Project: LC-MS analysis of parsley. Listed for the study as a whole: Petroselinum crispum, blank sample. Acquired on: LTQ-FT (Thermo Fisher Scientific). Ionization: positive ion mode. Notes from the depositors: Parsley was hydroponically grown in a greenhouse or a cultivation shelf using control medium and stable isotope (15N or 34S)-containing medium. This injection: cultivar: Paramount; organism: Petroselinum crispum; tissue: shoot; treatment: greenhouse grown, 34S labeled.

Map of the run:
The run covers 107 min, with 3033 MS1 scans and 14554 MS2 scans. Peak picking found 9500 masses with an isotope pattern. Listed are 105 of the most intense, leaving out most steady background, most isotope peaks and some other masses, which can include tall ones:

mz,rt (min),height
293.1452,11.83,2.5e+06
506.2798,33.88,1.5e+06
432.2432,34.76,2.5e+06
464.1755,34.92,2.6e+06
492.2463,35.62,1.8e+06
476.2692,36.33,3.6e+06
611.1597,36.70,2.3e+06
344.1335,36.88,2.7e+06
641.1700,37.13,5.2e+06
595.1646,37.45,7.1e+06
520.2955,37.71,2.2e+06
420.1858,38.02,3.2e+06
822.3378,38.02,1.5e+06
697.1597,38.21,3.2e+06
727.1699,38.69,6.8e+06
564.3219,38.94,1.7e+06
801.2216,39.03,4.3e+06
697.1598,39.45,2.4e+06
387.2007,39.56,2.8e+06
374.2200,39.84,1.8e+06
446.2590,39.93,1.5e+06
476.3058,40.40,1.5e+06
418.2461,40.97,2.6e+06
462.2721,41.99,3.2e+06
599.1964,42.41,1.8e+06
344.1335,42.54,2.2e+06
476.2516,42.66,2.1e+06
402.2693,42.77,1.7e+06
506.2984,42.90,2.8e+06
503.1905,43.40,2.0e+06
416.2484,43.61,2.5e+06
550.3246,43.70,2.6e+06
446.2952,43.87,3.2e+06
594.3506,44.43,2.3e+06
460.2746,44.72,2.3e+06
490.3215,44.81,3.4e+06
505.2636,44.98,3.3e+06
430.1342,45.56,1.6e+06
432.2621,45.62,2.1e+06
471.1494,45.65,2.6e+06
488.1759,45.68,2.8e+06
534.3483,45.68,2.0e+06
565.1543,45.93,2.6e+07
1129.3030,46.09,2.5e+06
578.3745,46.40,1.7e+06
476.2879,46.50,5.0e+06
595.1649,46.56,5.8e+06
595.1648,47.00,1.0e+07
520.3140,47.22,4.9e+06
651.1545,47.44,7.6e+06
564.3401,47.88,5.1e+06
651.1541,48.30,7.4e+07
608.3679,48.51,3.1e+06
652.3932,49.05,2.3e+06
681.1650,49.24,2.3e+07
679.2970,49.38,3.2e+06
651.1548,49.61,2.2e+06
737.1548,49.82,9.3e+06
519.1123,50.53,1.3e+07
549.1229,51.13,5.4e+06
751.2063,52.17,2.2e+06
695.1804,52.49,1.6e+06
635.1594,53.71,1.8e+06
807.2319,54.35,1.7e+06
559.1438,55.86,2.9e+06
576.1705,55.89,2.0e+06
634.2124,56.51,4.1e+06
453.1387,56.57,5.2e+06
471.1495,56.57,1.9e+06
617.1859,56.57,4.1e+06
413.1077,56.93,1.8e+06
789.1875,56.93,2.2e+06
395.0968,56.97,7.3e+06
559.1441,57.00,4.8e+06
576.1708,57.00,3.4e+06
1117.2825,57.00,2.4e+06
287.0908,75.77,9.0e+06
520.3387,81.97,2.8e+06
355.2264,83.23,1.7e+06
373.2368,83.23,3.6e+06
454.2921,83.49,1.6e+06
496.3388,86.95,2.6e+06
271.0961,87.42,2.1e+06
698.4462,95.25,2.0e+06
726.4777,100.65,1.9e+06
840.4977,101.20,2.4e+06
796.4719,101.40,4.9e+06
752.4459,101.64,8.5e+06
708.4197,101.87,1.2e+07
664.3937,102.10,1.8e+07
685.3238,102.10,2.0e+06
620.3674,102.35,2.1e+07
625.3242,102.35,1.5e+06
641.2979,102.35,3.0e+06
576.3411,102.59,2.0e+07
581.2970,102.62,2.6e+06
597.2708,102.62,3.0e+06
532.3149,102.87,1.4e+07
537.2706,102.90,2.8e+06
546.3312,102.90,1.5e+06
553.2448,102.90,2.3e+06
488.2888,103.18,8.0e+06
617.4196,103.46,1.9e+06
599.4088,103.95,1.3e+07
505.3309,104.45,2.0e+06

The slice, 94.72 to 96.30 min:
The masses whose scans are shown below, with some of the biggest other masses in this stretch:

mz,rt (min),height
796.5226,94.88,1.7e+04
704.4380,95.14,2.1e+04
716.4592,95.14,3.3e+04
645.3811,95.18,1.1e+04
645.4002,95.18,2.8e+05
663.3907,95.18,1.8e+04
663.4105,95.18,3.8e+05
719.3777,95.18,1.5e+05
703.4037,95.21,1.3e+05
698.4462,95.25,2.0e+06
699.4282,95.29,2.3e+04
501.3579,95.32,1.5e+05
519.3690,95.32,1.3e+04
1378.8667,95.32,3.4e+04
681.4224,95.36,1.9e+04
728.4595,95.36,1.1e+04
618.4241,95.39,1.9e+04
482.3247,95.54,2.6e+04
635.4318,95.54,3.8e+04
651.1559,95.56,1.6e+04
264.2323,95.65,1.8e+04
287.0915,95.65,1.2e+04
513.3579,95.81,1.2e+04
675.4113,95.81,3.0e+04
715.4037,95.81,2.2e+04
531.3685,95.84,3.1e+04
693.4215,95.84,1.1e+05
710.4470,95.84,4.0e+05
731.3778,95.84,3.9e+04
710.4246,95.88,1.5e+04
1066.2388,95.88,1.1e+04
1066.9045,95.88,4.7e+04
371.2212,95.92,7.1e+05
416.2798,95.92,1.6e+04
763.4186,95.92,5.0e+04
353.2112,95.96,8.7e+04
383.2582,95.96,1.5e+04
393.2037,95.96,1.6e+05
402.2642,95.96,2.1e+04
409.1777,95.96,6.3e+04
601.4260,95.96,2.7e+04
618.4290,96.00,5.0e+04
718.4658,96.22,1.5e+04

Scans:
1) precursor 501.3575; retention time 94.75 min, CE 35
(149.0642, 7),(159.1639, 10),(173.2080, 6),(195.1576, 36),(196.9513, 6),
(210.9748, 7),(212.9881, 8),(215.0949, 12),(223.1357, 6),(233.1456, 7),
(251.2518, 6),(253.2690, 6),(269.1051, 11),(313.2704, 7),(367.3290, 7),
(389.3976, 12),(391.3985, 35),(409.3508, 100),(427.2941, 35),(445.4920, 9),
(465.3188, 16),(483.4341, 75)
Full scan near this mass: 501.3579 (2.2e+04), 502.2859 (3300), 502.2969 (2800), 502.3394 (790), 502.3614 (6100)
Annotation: Composition C31H49O5+; not identified further. This scan alone may not settle the call. Some main peaks are unassigned, so the spectrum may be mixed.

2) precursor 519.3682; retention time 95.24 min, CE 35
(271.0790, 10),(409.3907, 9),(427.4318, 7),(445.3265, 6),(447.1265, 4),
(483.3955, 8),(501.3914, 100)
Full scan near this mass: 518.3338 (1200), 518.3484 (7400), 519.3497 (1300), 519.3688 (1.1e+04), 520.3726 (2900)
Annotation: Ion formula probably C31H51O6+. This ion alone may not settle the call. Some main peaks are unassigned, so the spectrum may be mixed.

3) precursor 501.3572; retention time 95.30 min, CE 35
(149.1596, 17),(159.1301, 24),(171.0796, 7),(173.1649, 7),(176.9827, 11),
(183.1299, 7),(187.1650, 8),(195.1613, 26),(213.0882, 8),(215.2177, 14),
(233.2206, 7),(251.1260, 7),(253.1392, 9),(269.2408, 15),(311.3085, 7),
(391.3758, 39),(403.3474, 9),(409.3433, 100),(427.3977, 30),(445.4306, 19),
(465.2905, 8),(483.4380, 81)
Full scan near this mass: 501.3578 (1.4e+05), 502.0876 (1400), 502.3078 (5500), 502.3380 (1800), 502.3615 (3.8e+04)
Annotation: Composition C31H49O5+; not identified further. This scan alone may not settle the call. Some main peaks are unassigned, so the spectrum may be mixed.

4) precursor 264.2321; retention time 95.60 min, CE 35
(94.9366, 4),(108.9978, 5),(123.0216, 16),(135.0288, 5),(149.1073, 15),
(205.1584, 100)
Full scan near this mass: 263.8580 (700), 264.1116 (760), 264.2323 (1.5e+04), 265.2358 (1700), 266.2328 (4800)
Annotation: Precursor loses C3H9N to 205.1584. Formula candidates: C17H30NO+, score 0.29. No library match.

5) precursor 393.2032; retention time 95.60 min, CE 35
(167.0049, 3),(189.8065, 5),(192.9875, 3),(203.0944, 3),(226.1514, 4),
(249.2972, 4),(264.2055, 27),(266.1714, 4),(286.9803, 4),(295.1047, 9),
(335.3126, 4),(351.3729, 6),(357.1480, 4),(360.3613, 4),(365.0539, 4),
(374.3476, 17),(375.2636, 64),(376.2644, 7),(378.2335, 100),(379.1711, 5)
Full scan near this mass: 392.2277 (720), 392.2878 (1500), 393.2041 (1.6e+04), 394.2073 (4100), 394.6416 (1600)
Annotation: Ion formula probably C23H30NaO4+. This ion alone may not settle the call. Some main peaks are unassigned, so the spectrum may be mixed.

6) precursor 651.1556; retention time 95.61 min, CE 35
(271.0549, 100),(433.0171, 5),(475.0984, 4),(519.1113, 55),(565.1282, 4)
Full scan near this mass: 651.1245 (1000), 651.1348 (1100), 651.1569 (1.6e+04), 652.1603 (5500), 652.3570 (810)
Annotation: Ion formula probably C29H31O17+. Confidence 0.70.
Assigned peaks:
- 519.1113 C24H23O13+
Structure candidates, most likely first:
- Malonylapiin, O=C(O)CC(=O)OCC1OC(Oc2cc(O)c3c(=O)cc(-c4ccc(O)cc4)oc3c2)C(OC2OCC(O)(CO)C2O)C(O)C1O as [M+H]+, p=0.22
- O=C(O)CC(=O)OCC1OC(Oc2cc3c(O)cc(O)cc3[o+]c2-c2ccc(O)cc2)C(OC2OCC(O)C(O)C2O)C(O)C1O as [M]+, p=0.05
- Apigenin 7-O-(6''-malonyl-apiosyl-glucoside), O=C(O)CC(=O)OCC1OC(OCC2OC(Oc3cc(O)c4c(=O)cc(-c5ccc(O)cc5)oc4c3)C(O)C(O)C2O)C(O)C1O as [M+H]+, p=0.05
- none of these, p=0.68

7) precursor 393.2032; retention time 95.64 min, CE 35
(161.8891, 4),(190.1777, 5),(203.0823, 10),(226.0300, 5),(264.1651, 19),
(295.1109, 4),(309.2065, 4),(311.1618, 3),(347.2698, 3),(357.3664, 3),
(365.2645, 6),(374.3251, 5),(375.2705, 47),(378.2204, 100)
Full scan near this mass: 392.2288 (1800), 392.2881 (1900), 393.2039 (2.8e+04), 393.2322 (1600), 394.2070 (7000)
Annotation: Composition C23H30NaO4+; not identified further. This ion alone may not settle the call. Some main peaks are unassigned, so the spectrum may be mixed.

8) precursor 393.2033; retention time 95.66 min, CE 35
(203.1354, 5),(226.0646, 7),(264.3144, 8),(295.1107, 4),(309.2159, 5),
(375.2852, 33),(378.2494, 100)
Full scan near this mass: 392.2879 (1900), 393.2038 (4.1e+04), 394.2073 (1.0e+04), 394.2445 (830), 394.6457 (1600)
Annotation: Composition C23H30NaO4+; not identified further. This ion alone may not settle the call. Some main peaks are unassigned, so the spectrum may be mixed.

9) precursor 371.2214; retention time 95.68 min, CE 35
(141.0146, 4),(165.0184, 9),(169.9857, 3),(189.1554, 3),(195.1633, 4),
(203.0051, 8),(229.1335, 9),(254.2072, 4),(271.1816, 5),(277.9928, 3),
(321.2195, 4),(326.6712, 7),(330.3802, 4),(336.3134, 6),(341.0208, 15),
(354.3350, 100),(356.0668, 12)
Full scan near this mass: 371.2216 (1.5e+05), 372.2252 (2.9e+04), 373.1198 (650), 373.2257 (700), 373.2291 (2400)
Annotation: Appears at about the same time as scan 5, and together they fit one molecule, C23H30O4, as [M+Na]+ there and [M+H]+ here. That would make the ion C23H31O4+.

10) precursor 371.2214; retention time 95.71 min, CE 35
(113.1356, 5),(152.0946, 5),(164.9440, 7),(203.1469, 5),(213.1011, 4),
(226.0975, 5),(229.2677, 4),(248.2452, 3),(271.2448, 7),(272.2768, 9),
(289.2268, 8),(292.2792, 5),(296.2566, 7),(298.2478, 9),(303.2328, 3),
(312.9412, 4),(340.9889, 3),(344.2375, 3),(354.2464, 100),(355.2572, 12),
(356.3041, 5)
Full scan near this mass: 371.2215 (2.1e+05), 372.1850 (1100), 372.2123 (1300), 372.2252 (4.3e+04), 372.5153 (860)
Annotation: Comes out with scan 5, and together they fit one molecule, C23H30O4, as [M+Na]+ there and [M+H]+ here. That would make the ion C23H31O4+.

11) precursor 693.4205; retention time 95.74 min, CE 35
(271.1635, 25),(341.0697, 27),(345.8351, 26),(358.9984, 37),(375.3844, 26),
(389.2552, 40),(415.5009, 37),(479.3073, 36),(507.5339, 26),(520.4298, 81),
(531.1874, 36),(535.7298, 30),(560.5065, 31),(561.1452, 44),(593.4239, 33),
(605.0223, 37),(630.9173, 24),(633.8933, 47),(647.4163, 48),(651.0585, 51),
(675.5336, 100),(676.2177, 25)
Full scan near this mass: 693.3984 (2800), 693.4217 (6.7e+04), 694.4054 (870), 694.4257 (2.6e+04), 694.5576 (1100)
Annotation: Precursor loses CH2O2 to 647.4163. No formula scored well. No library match.

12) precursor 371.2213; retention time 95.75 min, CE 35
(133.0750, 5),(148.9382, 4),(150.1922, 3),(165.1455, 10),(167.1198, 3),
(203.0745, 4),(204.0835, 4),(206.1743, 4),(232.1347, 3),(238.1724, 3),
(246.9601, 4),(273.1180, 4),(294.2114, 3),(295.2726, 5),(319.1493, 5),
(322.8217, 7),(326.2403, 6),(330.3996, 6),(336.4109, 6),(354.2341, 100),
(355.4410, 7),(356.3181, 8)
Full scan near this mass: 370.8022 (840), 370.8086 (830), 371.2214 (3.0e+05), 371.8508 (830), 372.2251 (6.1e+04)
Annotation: Elutes with scan 5, and together they fit one molecule, C23H30O4, as [M+Na]+ there and [M+H]+ here. So this ion is probably C23H31O4+.

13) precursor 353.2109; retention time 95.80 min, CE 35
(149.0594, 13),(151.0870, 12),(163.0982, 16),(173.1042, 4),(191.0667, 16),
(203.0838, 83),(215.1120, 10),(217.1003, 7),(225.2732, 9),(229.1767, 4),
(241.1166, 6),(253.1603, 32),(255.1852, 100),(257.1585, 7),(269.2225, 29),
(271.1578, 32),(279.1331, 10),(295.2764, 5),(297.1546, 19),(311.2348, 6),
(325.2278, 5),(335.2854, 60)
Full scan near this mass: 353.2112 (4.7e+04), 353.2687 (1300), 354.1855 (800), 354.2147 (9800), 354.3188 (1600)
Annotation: Ion formula probably C23H29O3+. This ion alone may not settle the call. Some main peaks are unassigned, so the spectrum may be mixed.

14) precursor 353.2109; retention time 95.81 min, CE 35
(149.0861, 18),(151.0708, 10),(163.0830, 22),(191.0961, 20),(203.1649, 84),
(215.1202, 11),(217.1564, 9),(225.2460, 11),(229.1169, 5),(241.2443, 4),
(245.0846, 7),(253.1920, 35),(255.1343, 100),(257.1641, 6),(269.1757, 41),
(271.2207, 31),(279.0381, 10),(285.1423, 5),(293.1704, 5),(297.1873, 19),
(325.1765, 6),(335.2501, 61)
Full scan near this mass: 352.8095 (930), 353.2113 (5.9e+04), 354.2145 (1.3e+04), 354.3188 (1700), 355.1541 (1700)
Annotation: Ion formula probably C23H29O3+. Some main peaks are unassigned, so the spectrum may be mixed.

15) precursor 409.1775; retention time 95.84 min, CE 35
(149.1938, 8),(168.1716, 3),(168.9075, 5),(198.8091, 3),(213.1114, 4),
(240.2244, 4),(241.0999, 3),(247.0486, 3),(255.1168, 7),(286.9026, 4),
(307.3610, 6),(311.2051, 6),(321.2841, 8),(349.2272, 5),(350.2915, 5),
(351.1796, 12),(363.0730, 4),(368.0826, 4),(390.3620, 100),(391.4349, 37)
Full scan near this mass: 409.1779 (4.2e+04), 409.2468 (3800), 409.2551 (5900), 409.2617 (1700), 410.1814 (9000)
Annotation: This mass peaks at the same time as that of scan 5, and the two masses fit one molecule, C23H30O4, as [M+Na]+ there and [M+K]+ here. So this ion is probably C23H30KO4+.

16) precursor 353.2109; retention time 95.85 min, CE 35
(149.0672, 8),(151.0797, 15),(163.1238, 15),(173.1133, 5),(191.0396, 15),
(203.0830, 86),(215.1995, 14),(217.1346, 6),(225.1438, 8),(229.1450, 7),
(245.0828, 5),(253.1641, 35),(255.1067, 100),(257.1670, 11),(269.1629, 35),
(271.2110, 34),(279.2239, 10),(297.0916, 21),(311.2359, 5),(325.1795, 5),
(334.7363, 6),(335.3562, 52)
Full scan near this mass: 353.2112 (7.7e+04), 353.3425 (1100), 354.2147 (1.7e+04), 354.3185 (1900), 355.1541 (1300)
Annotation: Composition C23H29O3+; not identified further. This scan alone may not settle the call. Some main peaks are unassigned, so the spectrum may be mixed.

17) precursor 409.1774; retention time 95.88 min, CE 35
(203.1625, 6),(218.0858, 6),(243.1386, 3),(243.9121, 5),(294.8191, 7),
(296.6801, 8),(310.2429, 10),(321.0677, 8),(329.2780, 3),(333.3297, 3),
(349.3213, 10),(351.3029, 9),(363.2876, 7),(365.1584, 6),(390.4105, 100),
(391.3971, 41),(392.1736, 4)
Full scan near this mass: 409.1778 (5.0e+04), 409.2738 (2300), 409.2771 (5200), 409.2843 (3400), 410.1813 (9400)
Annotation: This mass peaks at the same time as that of scan 5, and together they fit one molecule, C23H30O4, as [M+Na]+ there and [M+K]+ here. The ion is then C23H30KO4+.

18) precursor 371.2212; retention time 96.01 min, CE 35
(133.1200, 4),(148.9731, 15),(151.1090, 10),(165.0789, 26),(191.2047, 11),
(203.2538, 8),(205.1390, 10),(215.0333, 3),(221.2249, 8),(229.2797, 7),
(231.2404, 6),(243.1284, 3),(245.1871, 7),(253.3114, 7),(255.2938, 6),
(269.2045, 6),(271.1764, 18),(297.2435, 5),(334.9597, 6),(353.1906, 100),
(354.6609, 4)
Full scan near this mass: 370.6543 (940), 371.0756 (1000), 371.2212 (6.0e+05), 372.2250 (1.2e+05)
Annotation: This mass peaks at the same time as that of scan 5, and the two masses fit one molecule, C23H30O4, as [M+Na]+ there and [M+H]+ here. That would make the ion C23H31O4+.

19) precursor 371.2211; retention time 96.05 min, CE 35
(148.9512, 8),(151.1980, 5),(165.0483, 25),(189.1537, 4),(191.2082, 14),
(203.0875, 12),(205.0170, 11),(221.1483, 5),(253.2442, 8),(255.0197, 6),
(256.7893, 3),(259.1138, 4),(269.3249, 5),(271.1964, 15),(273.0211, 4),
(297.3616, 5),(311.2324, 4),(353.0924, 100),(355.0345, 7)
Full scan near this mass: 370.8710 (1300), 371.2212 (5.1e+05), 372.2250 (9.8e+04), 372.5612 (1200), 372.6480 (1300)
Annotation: This mass peaks at the same time as that of scan 5, and together they fit one molecule, C23H30O4, as [M+Na]+ there and [M+H]+ here. That would make the ion C23H31O4+.

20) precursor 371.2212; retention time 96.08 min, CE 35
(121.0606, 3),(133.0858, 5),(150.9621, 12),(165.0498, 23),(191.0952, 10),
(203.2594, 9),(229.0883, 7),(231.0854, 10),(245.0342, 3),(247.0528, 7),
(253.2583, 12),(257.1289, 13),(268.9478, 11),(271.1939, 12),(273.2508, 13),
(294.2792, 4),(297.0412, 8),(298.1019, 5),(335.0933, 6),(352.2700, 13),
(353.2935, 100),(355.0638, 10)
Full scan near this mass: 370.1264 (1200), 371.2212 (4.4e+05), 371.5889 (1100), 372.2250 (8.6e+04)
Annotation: This mass peaks at the same time as that of scan 5, and together they fit one molecule, C23H30O4, as [M+Na]+ there and [M+H]+ here. The ion is then C23H31O4+.

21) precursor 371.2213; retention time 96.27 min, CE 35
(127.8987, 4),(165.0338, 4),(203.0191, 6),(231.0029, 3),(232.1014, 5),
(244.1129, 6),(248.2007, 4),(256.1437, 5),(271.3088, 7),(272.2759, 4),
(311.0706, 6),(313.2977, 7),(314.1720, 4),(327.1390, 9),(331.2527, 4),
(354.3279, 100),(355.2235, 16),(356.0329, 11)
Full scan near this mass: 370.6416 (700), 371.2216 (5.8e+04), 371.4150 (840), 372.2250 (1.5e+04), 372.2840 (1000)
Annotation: This mass peaks at the same time as that of scan 5, and the two masses fit one molecule, C23H30O4, as [M+Na]+ there and [M+H]+ here. The ion is then C23H31O4+.

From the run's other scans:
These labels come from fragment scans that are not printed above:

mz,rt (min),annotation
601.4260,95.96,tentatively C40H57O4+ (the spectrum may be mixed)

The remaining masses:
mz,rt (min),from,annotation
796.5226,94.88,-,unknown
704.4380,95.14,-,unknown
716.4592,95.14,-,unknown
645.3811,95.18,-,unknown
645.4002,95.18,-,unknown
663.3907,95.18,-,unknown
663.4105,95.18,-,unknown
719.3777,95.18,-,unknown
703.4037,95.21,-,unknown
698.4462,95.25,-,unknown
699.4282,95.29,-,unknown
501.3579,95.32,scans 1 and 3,probably C31H49O5+ (the spectrum may be mixed)
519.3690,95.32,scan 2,tentatively C31H51O6+ (the spectrum may be mixed)
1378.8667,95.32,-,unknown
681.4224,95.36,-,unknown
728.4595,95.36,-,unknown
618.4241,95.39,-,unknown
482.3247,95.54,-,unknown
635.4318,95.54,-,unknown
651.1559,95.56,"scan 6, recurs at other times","tentatively C29H31O17+ (perhaps background, or a peak's tail)"
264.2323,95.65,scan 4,unknown
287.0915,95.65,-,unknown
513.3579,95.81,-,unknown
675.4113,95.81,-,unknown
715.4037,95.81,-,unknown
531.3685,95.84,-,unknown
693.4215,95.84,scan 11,unknown
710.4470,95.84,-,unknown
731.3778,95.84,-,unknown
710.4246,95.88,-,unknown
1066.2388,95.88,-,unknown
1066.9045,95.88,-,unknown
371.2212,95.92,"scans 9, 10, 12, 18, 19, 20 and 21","probably C23H31O4+ (the spectrum may be mixed), which with 393.2037, 409.1777 and 763.4186 fits [M+H]+ of C23H30O4"
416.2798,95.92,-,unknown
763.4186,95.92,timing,probably [2M+Na]+ of the molecule that gives 371.2212 (C23H30O4)
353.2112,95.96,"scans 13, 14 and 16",tentatively C23H29O3+ (the spectrum may be mixed)
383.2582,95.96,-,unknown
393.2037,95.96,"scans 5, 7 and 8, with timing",probably [M+Na]+ of the molecule that gives 371.2212 (C23H30O4)
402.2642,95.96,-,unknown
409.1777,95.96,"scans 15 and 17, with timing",probably [M+K]+ of the molecule that gives 371.2212 (C23H30O4)
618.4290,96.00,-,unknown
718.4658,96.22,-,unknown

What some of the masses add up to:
- At 95.92 min, 4 masses probably come from one molecule, C23H30O4: 371.2212 [M+H]+, 393.2037 [M+Na]+, 409.1777 [M+K]+ and 763.4186 [2M+Na]+.